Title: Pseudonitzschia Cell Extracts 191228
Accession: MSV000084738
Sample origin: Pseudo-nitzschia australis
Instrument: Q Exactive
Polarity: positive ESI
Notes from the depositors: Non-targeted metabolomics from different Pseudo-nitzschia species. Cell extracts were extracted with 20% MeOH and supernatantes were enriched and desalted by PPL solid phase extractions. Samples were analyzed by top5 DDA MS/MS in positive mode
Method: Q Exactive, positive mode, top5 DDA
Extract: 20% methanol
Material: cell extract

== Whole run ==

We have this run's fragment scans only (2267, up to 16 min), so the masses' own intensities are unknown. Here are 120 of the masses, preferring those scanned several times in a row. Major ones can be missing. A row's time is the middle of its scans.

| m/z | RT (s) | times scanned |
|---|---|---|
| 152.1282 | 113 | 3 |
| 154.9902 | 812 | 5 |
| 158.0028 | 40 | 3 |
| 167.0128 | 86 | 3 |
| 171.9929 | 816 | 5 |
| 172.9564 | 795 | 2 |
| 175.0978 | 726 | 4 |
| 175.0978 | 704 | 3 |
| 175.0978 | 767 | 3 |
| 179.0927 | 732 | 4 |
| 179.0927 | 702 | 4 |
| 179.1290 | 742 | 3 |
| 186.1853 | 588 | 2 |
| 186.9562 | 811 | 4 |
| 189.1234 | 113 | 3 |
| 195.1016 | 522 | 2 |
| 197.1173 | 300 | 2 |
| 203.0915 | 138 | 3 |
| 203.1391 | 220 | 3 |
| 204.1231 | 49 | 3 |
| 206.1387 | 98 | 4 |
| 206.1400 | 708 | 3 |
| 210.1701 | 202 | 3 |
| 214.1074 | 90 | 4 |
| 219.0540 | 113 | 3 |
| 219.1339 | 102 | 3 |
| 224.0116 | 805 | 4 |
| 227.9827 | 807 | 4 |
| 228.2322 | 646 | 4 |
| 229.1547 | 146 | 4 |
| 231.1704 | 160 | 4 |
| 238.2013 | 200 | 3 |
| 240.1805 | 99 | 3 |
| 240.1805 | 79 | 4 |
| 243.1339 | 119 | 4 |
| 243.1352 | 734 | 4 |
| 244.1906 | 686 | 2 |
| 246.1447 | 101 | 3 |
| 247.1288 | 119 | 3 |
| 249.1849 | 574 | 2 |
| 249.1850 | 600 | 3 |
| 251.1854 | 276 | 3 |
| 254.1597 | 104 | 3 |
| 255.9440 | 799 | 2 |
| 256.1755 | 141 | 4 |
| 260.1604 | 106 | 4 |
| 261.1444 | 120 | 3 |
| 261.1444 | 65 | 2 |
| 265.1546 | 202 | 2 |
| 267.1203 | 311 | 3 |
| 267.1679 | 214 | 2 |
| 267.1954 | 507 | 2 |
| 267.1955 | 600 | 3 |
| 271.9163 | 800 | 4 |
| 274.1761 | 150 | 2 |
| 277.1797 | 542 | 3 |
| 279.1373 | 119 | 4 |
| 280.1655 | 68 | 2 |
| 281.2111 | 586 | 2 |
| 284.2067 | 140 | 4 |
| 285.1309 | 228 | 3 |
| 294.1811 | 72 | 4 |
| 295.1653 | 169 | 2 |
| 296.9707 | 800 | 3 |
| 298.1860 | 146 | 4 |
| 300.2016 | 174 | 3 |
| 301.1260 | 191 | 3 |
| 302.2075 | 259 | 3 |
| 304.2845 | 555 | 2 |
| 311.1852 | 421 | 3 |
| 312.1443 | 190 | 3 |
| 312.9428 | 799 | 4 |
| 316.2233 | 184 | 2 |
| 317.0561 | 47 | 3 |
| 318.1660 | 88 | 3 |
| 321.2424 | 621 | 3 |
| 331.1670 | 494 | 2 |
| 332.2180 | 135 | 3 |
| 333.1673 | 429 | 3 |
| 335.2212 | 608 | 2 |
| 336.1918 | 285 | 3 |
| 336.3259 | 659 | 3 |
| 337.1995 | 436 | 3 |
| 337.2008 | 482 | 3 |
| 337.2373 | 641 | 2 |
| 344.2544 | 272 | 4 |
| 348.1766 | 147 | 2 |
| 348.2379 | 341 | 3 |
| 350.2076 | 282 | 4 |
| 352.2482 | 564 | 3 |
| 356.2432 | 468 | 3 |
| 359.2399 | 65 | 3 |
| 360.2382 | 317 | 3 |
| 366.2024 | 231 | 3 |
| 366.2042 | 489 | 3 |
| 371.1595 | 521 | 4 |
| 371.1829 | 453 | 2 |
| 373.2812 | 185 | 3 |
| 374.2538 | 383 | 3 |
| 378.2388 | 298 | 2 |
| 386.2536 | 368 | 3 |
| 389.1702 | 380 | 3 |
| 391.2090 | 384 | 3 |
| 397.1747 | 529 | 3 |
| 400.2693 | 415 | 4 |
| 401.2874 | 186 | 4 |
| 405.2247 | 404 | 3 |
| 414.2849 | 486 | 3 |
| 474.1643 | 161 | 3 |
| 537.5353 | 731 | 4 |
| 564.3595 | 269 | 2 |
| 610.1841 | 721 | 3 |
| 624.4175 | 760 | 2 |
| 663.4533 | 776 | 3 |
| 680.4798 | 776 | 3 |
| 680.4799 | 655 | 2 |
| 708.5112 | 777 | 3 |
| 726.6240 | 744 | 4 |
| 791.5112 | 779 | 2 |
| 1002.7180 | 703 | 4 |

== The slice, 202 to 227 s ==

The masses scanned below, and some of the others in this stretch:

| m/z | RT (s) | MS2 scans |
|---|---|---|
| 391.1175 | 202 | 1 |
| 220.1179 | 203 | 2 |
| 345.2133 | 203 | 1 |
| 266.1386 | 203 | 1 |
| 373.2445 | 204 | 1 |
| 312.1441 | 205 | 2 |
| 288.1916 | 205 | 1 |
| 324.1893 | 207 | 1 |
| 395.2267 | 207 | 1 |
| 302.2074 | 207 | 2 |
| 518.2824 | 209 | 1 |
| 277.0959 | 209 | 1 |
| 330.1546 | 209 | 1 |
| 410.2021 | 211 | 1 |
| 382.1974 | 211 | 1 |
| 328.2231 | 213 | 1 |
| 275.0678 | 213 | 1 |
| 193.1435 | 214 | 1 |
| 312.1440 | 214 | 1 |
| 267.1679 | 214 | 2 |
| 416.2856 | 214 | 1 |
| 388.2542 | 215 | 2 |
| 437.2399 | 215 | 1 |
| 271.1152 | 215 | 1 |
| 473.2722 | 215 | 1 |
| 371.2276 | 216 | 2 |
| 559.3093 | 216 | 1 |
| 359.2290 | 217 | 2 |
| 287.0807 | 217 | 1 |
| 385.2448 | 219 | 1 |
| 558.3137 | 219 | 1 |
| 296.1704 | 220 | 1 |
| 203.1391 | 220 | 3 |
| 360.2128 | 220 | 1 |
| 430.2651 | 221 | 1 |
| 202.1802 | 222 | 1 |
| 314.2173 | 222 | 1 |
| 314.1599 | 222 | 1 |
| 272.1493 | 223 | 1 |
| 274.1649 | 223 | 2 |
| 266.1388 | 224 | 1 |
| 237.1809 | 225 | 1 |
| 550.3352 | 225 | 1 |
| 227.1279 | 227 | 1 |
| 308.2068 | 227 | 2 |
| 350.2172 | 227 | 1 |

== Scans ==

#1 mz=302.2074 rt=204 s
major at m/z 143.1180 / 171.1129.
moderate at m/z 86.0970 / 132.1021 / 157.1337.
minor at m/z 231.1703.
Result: C14H28N3O4+; most likely C14H27N3O4 as [M+H]+. No structure assigned.
Annotated peaks:
- 171.1129 = C8H15N2O2+
- 157.1337 = C8H17N2O+
- 143.1180 = C7H15N2O+
- 132.1021 = C6H14NO2+
- 86.0970 = C5H12N+
Structure candidates for C14H27N3O4 [M+H]+, most likely first:
- Ala-Val-Leu, CC(C)CC(NC(=O)C(NC(=O)C(C)N)C(C)C)C(=O)O: 0.09
- Ala-Val-Ile, CCC(C)C(NC(=O)C(NC(=O)C(C)N)C(C)C)C(=O)O: 0.06
- something else: 0.85

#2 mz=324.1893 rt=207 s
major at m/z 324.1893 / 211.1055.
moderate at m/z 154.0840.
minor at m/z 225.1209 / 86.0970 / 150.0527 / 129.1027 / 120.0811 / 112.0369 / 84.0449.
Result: Appears at about the same time as scan 1, and together they fit one molecule, C14H27N3O4, as [M+H]+ there and [M+Na]+ here. That would make the ion C14H27N3NaO4+.
Annotated peaks:
- 324.1893 = C14H27N3NaO4+ precursor
- 225.1209 = C9H18N2NaO3+ (C5H9NO lost)
- 211.1055 = C8H16N2NaO3+
- 154.0840 = C6H13NNaO2+
- 150.0527 = C6H9NNaO2+
- 129.1027 = C6H13N2O+
- 120.0811 = C8H10N+
- 112.0369 = C3H7NNaO2+
- 86.0970 = C5H12N+

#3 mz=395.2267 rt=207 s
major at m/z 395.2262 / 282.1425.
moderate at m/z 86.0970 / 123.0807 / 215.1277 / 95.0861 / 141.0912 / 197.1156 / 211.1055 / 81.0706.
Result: Ion formula probably C17H32N4NaO5+.
Annotated peaks:
- 395.2262 = C17H32N4NaO5+ precursor
- 282.1425 = C11H21N3NaO4+
- 211.1055 = C8H16N2NaO3+
- 197.1156 = C9H18NaO3+
- 141.0912 = C8H13O2+
- 123.0807 = C8H11O+
- 95.0861 = C7H11+
- 86.0970 = C5H12N+
- 81.0706 = C6H9+

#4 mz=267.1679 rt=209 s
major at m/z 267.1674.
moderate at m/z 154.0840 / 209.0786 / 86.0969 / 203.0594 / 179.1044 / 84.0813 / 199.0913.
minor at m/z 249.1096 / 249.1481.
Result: [M+Na]+ of C12H24N2O3; a weak lead is Leucylleucine, CC(C)CC(N)C(=O)NC(CC(C)C)C(=O)O or something close to it. This ion alone may not settle the call.
Annotated peaks:
- 267.1674 = C12H24N2NaO3+ precursor
- 179.1044 = C9H16NaO2+ (C3H8N2O lost)
- 154.0840 = C6H13NNaO2+
- 86.0969 = C5H12N+
- 84.0813 = C5H10N+

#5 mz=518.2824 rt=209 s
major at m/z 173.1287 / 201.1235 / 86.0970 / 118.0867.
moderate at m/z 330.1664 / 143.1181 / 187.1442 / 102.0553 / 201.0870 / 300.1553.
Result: Ion formula probably C22H40N5O9+.
Annotated peaks:
- 330.1664 = C14H24N3O6+
- 300.1553 = C13H22N3O5+
- 201.1235 = C9H17N2O3+
- 201.0870 = C8H13N2O4+
- 187.1442 = C9H19N2O2+
- 173.1287 = C8H17N2O2+
- 143.1181 = C7H15N2O+
- 118.0867 = C5H12NO2+
- 102.0553 = C4H8NO2+
- 86.0970 = C5H12N+

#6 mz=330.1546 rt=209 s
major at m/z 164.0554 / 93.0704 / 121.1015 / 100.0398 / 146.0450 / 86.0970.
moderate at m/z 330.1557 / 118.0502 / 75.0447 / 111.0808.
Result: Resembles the [M+H]+ spectrum of a known compound (CC(=CCNC(CCC(=O)O)C(=O)O)CCC=C(C)C(=O)O, m/z 314.1598); the precursor differs by +O. (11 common, 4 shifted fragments) Likely C15H23NO7, observed as [M+H]+. Likely change: an extra oxygen (hydroxylated or oxidized form). The formula is firmer than the structure.
Annotated peaks:
- 330.1557 = C15H24NO7+ precursor
- 164.0554 = C5H10NO5+
- 146.0450 = C5H8NO4+
- 121.1015 = C9H13+
- 118.0502 = C4H8NO3+
- 111.0808 = C7H11O+
- 100.0398 = C4H6NO2+
- 93.0704 = C7H9+
- 75.0447 = C3H7O2+

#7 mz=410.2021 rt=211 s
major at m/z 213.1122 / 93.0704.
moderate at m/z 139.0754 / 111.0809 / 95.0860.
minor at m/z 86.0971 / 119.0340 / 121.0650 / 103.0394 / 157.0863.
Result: Tentative formulas, best first: C17H32NO10+ 0.87. Top candidate: [M+NH4]+ of C17H28O10. Under C17H32NO10+: peaks explained: 213.1122 C11H17O4+, 139.0754 C8H11O2+, 111.0809 C7H11O+, 95.0860 C7H11+, 93.0704 C7H9+. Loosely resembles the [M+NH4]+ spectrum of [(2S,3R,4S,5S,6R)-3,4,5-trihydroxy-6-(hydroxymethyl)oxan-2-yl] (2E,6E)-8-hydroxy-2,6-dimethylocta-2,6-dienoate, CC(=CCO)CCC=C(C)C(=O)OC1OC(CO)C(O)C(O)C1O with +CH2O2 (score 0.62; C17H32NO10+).

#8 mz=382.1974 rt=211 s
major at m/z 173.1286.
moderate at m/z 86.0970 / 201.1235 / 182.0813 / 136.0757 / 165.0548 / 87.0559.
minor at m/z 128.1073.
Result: C18H28N3O6+; most likely C18H27N3O6 as [M+H]+. No structure assigned.
Annotated peaks:
- 201.1235 = C9H17N2O3+
- 182.0813 = C9H12NO3+
- 173.1286 = C8H17N2O2+
- 165.0548 = C9H9O3+
- 136.0757 = C8H10NO+
- 128.1073 = C7H14NO+
- 87.0559 = C3H7N2O+
- 86.0970 = C5H12N+

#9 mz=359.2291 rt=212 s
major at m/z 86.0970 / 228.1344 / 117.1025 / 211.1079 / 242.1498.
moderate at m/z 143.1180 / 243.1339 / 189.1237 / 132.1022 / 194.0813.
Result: C16H31N4O5+; most likely C16H30N4O5 as [M+H]+. No structure assigned.
Annotated peaks:
- 243.1339 = C11H19N2O4+
- 242.1498 = C11H20N3O3+
- 228.1344 = C10H18N3O3+
- 211.1079 = C10H15N2O3+
- 194.0813 = C10H12NO3+
- 189.1237 = C8H17N2O3+
- 143.1180 = C7H15N2O+
- 132.1022 = C6H14NO2+
- 117.1025 = C5H13N2O+
- 86.0970 = C5H12N+

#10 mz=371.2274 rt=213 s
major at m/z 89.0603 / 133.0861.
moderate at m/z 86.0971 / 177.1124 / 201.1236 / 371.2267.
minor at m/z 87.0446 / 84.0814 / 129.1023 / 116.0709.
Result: Low-mass fragments fit 133.0861 C6H13O3+, 89.0603 C4H9O2+, 86.0971 C5H12N+. Commonly read as 133.0861 (polyethylene glycol unit), 89.0603 (polyethylene glycol unit), though other structures fit.

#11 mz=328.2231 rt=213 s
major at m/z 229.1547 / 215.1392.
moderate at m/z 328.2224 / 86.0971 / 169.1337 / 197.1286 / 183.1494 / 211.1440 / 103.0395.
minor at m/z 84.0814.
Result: C16H30N3O4+; most likely C16H29N3O4 as [M+H]+. No structure assigned. Likely class: Carboxylic acids and derivatives.
Annotated peaks:
- 328.2224 = C16H30N3O4+ precursor
- 229.1547 = C11H21N2O3+ (C5H9NO lost)
- 215.1392 = C10H19N2O3+
- 211.1440 = C11H19N2O2+
- 197.1286 = C10H17N2O2+
- 183.1494 = C10H19N2O+
- 169.1337 = C9H17N2O+
- 103.0395 = C4H7O3+
- 86.0971 = C5H12N+
- 84.0814 = C5H10N+
Structure candidates for C16H29N3O4 [M+H]+, most likely first:
- Diprotin B, CC(C)CC(NC(=O)C1CCCN1C(=O)C(N)C(C)C)C(=O)O: 0.50
- CCC(C)C(NC(=O)C1CCCN1C(=O)C(N)C(C)C)C(=O)O: 0.31
- something else: 0.19

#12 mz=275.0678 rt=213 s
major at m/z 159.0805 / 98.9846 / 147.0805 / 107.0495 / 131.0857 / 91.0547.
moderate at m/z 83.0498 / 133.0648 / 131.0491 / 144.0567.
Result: Tentative formulas, best first: C11H16O6P+ 0.66; C16H12NaO3+ 0.11. Top candidate: [M+H]+ of C11H15O6P. Under C11H16O6P+: fragments: 147.0805 C10H11O+, 133.0648 C9H9O+, 131.0857 C10H11+, 131.0491 C9H7O+, 107.0495 C7H7O+, 98.9846 H4O4P+, 91.0547 C7H7+, 83.0498 C5H7O+.

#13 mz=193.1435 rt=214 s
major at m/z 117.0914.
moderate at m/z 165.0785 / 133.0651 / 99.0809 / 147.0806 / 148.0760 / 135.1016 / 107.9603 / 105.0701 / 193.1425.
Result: C9H21O4+; most likely C9H20O4 as [M+H]+. No structure assigned.
Annotated peaks:
- 193.1425 = C9H21O4+ precursor
- 135.1016 = C6H15O3+ (C3H6O lost)
- 117.0914 = C6H13O2+ (C3H8O2 lost)
- 105.0701 = C8H9+
- 99.0809 = C6H11O+

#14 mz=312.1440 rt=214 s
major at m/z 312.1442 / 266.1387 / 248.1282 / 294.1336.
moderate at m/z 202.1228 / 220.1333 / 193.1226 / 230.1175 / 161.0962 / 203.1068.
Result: C15H22NO6+; most likely C15H21NO6 as [M+H]+. No structure assigned.
Annotated peaks:
- 312.1442 = C15H22NO6+ precursor
- 294.1336 = C15H20NO5+ (H2O lost)
- 266.1387 = C14H20NO4+ (CH2O2 lost)
- 248.1282 = C14H18NO3+ (CH2O2 + H2O lost)
- 230.1175 = C14H16NO2+
- 220.1333 = C13H18NO2+ (C2H4O4 lost)
- 203.1068 = C13H15O2+
- 202.1228 = C13H16NO+
- 193.1226 = C12H17O2+
- 161.0962 = C11H13O+
Structure candidates for C15H21NO6 [M+H]+, most likely first:
- Domoic acid, CC(=CC=CC(C)C(=O)O)C1CNC(C(=O)O)C1CC(=O)O: 0.38
- something else: 0.62

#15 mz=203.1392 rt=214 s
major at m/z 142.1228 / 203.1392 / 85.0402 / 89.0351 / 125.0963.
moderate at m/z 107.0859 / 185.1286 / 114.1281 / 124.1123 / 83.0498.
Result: The ion is C9H19N2O3+.
Annotated peaks:
- 203.1392 = C9H19N2O3+ precursor
- 185.1286 = C9H17N2O2+ (H2O lost)
- 142.1228 = C8H16NO+ (CH3NO2 lost)
- 125.0963 = C8H13O+ (CH6N2O2 lost)
- 124.1123 = C8H14N+ (CH5NO3 lost)
- 114.1281 = C7H16N+ (C2H3NO3 lost)
- 107.0859 = C8H11+
- 89.0351 = C2H5N2O2+
- 85.0402 = C3H5N2O+
- 83.0498 = C5H7O+

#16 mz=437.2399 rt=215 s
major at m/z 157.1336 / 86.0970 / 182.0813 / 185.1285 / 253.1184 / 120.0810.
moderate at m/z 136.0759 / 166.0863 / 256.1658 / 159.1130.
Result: C21H33N4O6+; most likely C21H32N4O6 as [M+H]+. No structure assigned.
Annotated peaks:
- 256.1658 = C12H22N3O3+
- 253.1184 = C12H17N2O4+
- 185.1285 = C9H17N2O2+
- 182.0813 = C9H12NO3+
- 166.0863 = C9H12NO2+
- 159.1130 = C7H15N2O2+
- 157.1336 = C8H17N2O+
- 136.0759 = C8H10NO+
- 120.0810 = C8H10N+
- 86.0970 = C5H12N+

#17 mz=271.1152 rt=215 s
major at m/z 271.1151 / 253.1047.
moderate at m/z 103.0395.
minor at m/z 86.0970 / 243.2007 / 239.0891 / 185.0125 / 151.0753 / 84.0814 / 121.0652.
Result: C11H20NaO6+; most likely C11H20O6 as [M+Na]+. No structure assigned.
Annotated peaks:
- 271.1151 = C11H20NaO6+ precursor
- 253.1047 = C11H18NaO5+ (H2O lost)
- 103.0395 = C4H7O3+

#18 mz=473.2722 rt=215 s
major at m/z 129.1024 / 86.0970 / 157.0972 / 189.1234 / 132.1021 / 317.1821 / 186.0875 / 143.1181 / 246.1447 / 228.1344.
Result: Ion formula probably C20H37N6O7+.
Annotated peaks:
- 317.1821 = C13H25N4O5+
- 246.1447 = C10H20N3O4+
- 228.1344 = C10H18N3O3+
- 189.1234 = C8H17N2O3+
- 186.0875 = C7H12N3O3+
- 157.0972 = C7H13N2O2+
- 143.1181 = C7H15N2O+
- 132.1021 = C6H14NO2+
- 129.1024 = C6H13N2O+
- 86.0970 = C5H12N+

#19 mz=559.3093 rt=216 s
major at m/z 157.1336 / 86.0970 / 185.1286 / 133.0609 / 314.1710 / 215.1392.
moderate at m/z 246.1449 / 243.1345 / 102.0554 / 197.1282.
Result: Ion formula probably C24H43N6O9+.
Annotated peaks:
- 314.1710 = C14H24N3O5+
- 246.1449 = C10H20N3O4+
- 243.1345 = C11H19N2O4+
- 215.1392 = C10H19N2O3+
- 197.1282 = C10H17N2O2+
- 185.1286 = C9H17N2O2+
- 157.1336 = C8H17N2O+
- 133.0609 = C4H9N2O3+
- 102.0554 = C4H8NO2+
- 86.0970 = C5H12N+

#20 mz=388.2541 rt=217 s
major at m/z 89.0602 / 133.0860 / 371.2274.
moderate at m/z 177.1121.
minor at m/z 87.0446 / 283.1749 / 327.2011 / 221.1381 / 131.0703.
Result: C16H34O9, seen as [M+NH4]+; assigned to Octaethylene glycol, OCCOCCOCCOCCOCCOCCOCCOCCO.
Annotated peaks:
- 371.2274 = C16H35O9+ (NH3 lost)
- 283.1749 = C12H27O7+ (piece *OCCOCCOCCOCCOCCOCCO)
- 177.1121 = C8H17O4+ (piece *CCOCCOCCOCCO)
- 133.0860 = C6H13O3+ (piece *CCOCCOCCO)
- 89.0602 = C4H9O2+ (piece *CCOCCO)
- 87.0446 = C4H7O2+
Structure candidates for C16H34O9 [M+NH4]+, most likely first:
- Octaethylene glycol, OCCOCCOCCOCCOCCOCCOCCOCCO: 0.92
- something else: 0.08

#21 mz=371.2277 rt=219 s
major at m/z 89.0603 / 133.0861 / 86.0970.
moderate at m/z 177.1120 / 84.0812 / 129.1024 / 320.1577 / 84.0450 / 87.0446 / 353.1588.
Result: Appears at about the same time as scan 20, and the two masses fit one molecule, C16H34O9, as [M+NH4]+ there and [M+H]+ here. Going by this scan only: Low-mass fragments fit 133.0861 C6H13O3+, 129.1024 C6H13N2O+, 89.0603 C4H9O2+, 87.0446 C4H7O2+, 86.0970 C5H12N+, 84.0812 C5H10N+, 84.0450 C4H6NO+. Commonly read as 133.0861 (polyethylene glycol unit), 89.0603 (polyethylene glycol unit), 86.0970 (leucine or isoleucine immonium), though other structures fit.

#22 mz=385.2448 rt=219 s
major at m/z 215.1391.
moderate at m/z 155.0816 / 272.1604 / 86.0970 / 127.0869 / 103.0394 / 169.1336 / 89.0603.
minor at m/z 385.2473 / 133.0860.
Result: C18H33N4O5+; most likely C18H32N4O5 as [M+H]+. No structure assigned.
Annotated peaks:
- 385.2473 = C18H33N4O5+ precursor
- 272.1604 = C12H22N3O4+
- 215.1391 = C10H19N2O3+
- 169.1336 = C9H17N2O+
- 155.0816 = C7H11N2O2+
- 127.0869 = C6H11N2O+
- 103.0394 = C4H7O3+
- 86.0970 = C5H12N+
Structure candidates for C18H32N4O5 [M+H]+, most likely first:
- CCC(C)C(N)C(=O)NCC(=O)N1CCCC1C(=O)NC(C(=O)O)C(C)C (in silico): 0.11
- CC(C)CC(N)C(=O)NCC(=O)N1CCCC1C(=O)NC(C(=O)O)C(C)C (in silico): 0.11
- something else: 0.78

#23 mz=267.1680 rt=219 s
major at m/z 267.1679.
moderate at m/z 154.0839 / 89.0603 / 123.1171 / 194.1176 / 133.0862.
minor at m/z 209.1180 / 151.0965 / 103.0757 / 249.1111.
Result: Ion formula probably C12H24N2NaO3+. The call may need more than this one scan.
Annotated peaks:
- 267.1679 = C12H24N2NaO3+ precursor
- 194.1176 = C11H16NO2+
- 154.0839 = C6H13NNaO2+
- 123.1171 = C9H15+
- 103.0757 = C5H11O2+
Structure candidates for C12H24N2O3 [M+Na]+, most likely first:
- Leucylleucine, CC(C)CC(N)C(=O)NC(CC(C)C)C(=O)O: 0.06
- H-Ile-Leu-OH, CCC(C)C(N)C(=O)NC(CC(C)C)C(=O)O: 0.04
- Isoleucylisoleucine, CCC(C)C(N)C(=O)NC(C(=O)O)C(C)CC: 0.03
- something else: 0.87

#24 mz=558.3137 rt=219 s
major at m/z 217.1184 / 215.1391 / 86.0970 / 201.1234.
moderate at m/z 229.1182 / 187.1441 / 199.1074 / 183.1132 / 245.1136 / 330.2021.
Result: C25H44N5O9+; most likely C25H43N5O9 as [M+H]+. No structure assigned.
Annotated peaks:
- 330.2021 = C15H28N3O5+
- 245.1136 = C10H17N2O5+
- 229.1182 = C10H17N2O4+
- 217.1184 = C9H17N2O4+
- 215.1391 = C10H19N2O3+
- 201.1234 = C9H17N2O3+
- 199.1074 = C9H15N2O3+
- 187.1441 = C9H19N2O2+
- 183.1132 = C9H15N2O2+
- 86.0970 = C5H12N+

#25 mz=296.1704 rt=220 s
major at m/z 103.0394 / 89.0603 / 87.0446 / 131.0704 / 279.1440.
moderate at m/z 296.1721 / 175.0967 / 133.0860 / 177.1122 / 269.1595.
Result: The ion is C12H26NO7+.
Annotated peaks:
- 296.1721 = C12H26NO7+ precursor
- 279.1440 = C12H23O7+ (NH3 lost)
- 269.1595 = C11H25O7+ (HCN lost)
- 177.1122 = C8H17O4+
- 175.0967 = C8H15O4+
- 133.0860 = C6H13O3+
- 131.0704 = C6H11O3+
- 103.0394 = C4H7O3+
- 89.0603 = C4H9O2+
- 87.0446 = C4H7O2+

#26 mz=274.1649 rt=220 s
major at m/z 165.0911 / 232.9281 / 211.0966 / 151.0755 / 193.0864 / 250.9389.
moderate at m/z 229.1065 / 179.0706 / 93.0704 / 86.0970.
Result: C13H24NO5+; most likely C13H20O5 as [M+NH4]+. No structure assigned.
Annotated peaks:
- 229.1065 = C11H17O5+ (C2H7N lost)
- 211.0966 = C11H15O4+
- 193.0864 = C11H13O3+
- 179.0706 = C10H11O3+
- 165.0911 = C10H13O2+
- 93.0704 = C7H9+

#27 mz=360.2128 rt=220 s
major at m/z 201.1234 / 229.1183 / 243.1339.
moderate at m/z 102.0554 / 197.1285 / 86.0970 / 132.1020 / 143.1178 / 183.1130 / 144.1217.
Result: C16H30N3O6+; most likely C16H29N3O6 as [M+H]+. No structure assigned.
Annotated peaks:
- 243.1339 = C11H19N2O4+
- 229.1183 = C10H17N2O4+
- 201.1234 = C9H17N2O3+
- 197.1285 = C10H17N2O2+
- 183.1130 = C9H15N2O2+
- 143.1178 = C7H15N2O+
- 132.1020 = C6H14NO2+
- 102.0554 = C4H8NO2+
- 86.0970 = C5H12N+

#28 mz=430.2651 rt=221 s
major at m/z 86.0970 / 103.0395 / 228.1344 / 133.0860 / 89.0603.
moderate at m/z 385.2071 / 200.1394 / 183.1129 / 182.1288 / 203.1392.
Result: Ion formula probably C18H40NO10+.
Annotated peaks:
- 385.2071 = C16H33O10+ (C2H7N lost)
- 133.0860 = C6H13O3+
- 103.0395 = C4H7O3+
- 89.0603 = C4H9O2+

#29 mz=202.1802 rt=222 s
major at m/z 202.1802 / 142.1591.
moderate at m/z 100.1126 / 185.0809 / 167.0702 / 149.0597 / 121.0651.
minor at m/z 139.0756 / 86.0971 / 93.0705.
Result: C11H24NO2+; most likely C11H23NO2 as [M+H]+. No structure assigned.
Annotated peaks:
- 202.1802 = C11H24NO2+ precursor
- 142.1591 = C9H20N+ (C2H4O2 lost)
- 100.1126 = C6H14N+
- 93.0705 = C7H9+
- 86.0971 = C5H12N+

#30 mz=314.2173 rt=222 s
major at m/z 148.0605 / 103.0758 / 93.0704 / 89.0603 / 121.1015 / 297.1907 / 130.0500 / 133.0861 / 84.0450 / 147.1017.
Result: The ion is C13H32NO7+.
Annotated peaks:
- 297.1907 = C13H29O7+ (NH3 lost)
- 147.1017 = C7H15O3+
- 133.0861 = C6H13O3+
- 121.1015 = C9H13+
- 103.0758 = C5H11O2+
- 93.0704 = C7H9+
- 89.0603 = C4H9O2+

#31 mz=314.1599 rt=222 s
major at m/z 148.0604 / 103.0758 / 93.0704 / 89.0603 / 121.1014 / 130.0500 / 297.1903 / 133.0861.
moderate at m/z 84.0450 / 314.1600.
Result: [M+H]+ of C15H23NO6; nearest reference O=C(O)CCC(NCC=C(C)CCC=C(C)C(=O)O)C(=O)O, or a close isomer.
Annotated peaks:
- 314.1600 = C15H24NO6+ precursor
- 148.0604 = C5H10NO4+
- 130.0500 = C5H8NO3+
- 121.1014 = C9H13+
- 93.0704 = C7H9+
- 84.0450 = C4H6NO+

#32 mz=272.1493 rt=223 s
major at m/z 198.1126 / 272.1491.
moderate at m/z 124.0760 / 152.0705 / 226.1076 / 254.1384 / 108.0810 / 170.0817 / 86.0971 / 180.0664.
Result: C13H22NO5+; most likely C13H21NO5 as [M+H]+. No structure assigned.
Annotated peaks:
- 272.1491 = C13H22NO5+ precursor
- 254.1384 = C13H20NO4+ (H2O lost)
- 226.1076 = C11H16NO4+ (C2H6O lost)
- 198.1126 = C10H16NO3+ (C3H6O2 lost)
- 170.0817 = C8H12NO3+
- 152.0705 = C8H10NO2+
- 124.0760 = C7H10NO+
- 108.0810 = C7H10N+
- 86.0971 = C5H12N+

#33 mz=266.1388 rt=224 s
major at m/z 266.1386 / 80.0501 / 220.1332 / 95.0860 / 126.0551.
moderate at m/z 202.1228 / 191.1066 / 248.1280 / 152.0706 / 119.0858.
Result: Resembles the [M+H]+ spectrum of 3-Pyrrolidineacetic acid, 2-carboxy-4-[(1Z,3E,5R)-5-carboxy-1-methyl-1,3-hexadien-1-yl]-, (2S,3S,4S)- (CC(=CC=CC(C)C(=O)O)C1CNC(C(=O)O)C1CC(=O)O, m/z 312.1442); the precursor differs by -CH2O2. (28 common, 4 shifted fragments) Formula C14H19NO4, [M+H]+. The scaffold is a hypothesis.
Annotated peaks:
- 266.1386 = C14H20NO4+ precursor
- 248.1280 = C14H18NO3+ (H2O lost)
- 220.1332 = C13H18NO2+ (CH2O2 lost)
- 202.1228 = C13H16NO+ (CH2O2 + H2O lost)
- 191.1066 = C12H15O2+ (C2H5NO2 lost)
- 152.0706 = C8H10NO2+
- 126.0551 = C6H8NO2+
- 119.0858 = C9H11+
- 95.0860 = C7H11+
- 80.0501 = C5H6N+

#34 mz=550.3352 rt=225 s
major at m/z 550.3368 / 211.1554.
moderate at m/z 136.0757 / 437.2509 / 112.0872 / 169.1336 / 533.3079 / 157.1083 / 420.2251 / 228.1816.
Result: Ion formula probably C26H44N7O6+.
Annotated peaks:
- 550.3368 = C26H44N7O6+ precursor
- 533.3079 = C26H41N6O6+ (NH3 lost)
- 437.2509 = C20H33N6O5+
- 420.2251 = C20H30N5O5+
- 228.1816 = C10H22N5O+
- 211.1554 = C10H19N4O+
- 169.1336 = C9H17N2O+
- 157.1083 = C6H13N4O+
- 136.0757 = C8H10NO+
- 112.0872 = C5H10N3+
Structure candidates for C26H43N7O6 [M+H]+, most likely first:
- CC(C)CC(NC(=O)C(Cc1ccc(O)cc1)NC(=O)C(CCCN=C(N)N)NC(=O)C(N)C(C)C)C(=O)O: 0.14
- something else: 0.86

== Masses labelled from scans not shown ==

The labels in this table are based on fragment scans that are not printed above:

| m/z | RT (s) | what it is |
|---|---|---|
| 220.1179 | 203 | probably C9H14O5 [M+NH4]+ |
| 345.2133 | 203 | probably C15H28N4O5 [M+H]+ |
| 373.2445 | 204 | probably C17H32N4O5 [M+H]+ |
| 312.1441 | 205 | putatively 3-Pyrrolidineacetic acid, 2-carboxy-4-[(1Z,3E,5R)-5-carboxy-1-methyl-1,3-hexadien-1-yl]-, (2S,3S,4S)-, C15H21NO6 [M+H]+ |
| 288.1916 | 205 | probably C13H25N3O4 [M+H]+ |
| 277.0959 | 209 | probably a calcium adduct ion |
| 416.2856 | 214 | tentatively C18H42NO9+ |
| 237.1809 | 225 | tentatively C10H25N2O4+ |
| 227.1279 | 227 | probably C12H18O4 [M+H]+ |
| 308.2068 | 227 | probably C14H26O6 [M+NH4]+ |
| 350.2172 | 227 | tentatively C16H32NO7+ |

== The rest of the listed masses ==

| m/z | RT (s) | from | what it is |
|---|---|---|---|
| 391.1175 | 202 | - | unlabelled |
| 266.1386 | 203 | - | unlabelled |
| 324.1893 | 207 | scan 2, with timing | probably [M+Na]+ of the molecule that gives 302.2074 (C14H27N3O4) |
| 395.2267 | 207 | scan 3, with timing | probably [M+Na]+ of the molecule that gives 373.2445 (C17H32N4O5) |
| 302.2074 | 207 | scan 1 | probably C14H27N3O4 [M+H]+ |
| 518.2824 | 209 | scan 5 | tentatively C22H40N5O9+ |
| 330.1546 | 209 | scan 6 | probably C15H23NO7 [M+H]+ |
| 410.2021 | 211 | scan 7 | unlabelled |
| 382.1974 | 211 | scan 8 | probably C18H27N3O6 [M+H]+ |
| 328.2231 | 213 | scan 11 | probably C16H29N3O4 [M+H]+ |
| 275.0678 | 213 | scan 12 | unlabelled |
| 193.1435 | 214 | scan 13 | probably C9H20O4 [M+H]+ |
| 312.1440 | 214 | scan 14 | probably C15H21NO6 [M+H]+ |
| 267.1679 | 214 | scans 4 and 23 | tentatively Leucylleucine or an isomer, C12H24N2O3 [M+Na]+ |
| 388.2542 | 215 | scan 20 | Octaethylene glycol, C16H34O9 [M+NH4]+, usually a lab contaminant |
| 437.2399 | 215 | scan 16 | probably C21H32N4O6 [M+H]+ |
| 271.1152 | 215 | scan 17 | probably C11H20O6 [M+Na]+ |
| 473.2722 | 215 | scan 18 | tentatively C20H37N6O7+ |
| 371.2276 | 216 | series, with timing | probably [M+H]+ of the molecule that gives 388.2542 (Octaethylene glycol), usually a lab contaminant |
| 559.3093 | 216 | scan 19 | tentatively C24H43N6O9+ |
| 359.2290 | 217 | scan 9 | probably C16H30N4O5 [M+H]+ |
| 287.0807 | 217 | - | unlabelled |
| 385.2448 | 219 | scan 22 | probably C18H32N4O5 [M+H]+ |
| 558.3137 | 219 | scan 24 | probably C25H43N5O9 [M+H]+ |
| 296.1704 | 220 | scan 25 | C12H26NO7+ |
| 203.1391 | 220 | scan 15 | C9H19N2O3+ |
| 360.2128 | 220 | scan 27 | probably C16H29N3O6 [M+H]+ |
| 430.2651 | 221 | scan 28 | tentatively C18H40NO10+ |
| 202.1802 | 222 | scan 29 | probably C11H23NO2 [M+H]+ |
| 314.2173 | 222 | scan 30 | C13H32NO7+ |
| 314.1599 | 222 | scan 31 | tentatively CC(=CCNC(CCC(=O)O)C(=O)O)CCC=C(C)C(=O)O or an isomer, C15H23NO6 [M+H]+ |
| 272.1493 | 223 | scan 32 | probably C13H21NO5 [M+H]+ |
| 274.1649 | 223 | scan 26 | probably C13H20O5 [M+NH4]+ |
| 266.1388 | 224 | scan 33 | probably C14H19NO4 [M+H]+ |
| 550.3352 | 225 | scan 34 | tentatively C26H44N7O6+ |

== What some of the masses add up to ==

- At 204 s, 2 masses probably come from one molecule, C17H32N4O5: 373.2445 [M+H]+ and 395.2267 [M+Na]+.
- At 207 s, 2 masses probably come from one molecule, C14H27N3O4: 302.2074 [M+H]+ and 324.1893 [M+Na]+.
- At 215 s, 2 masses probably come from one molecule, Octaethylene glycol (C16H34O9), usually a lab contaminant: 388.2542 [M+NH4]+ and 371.2276 [M+H]+.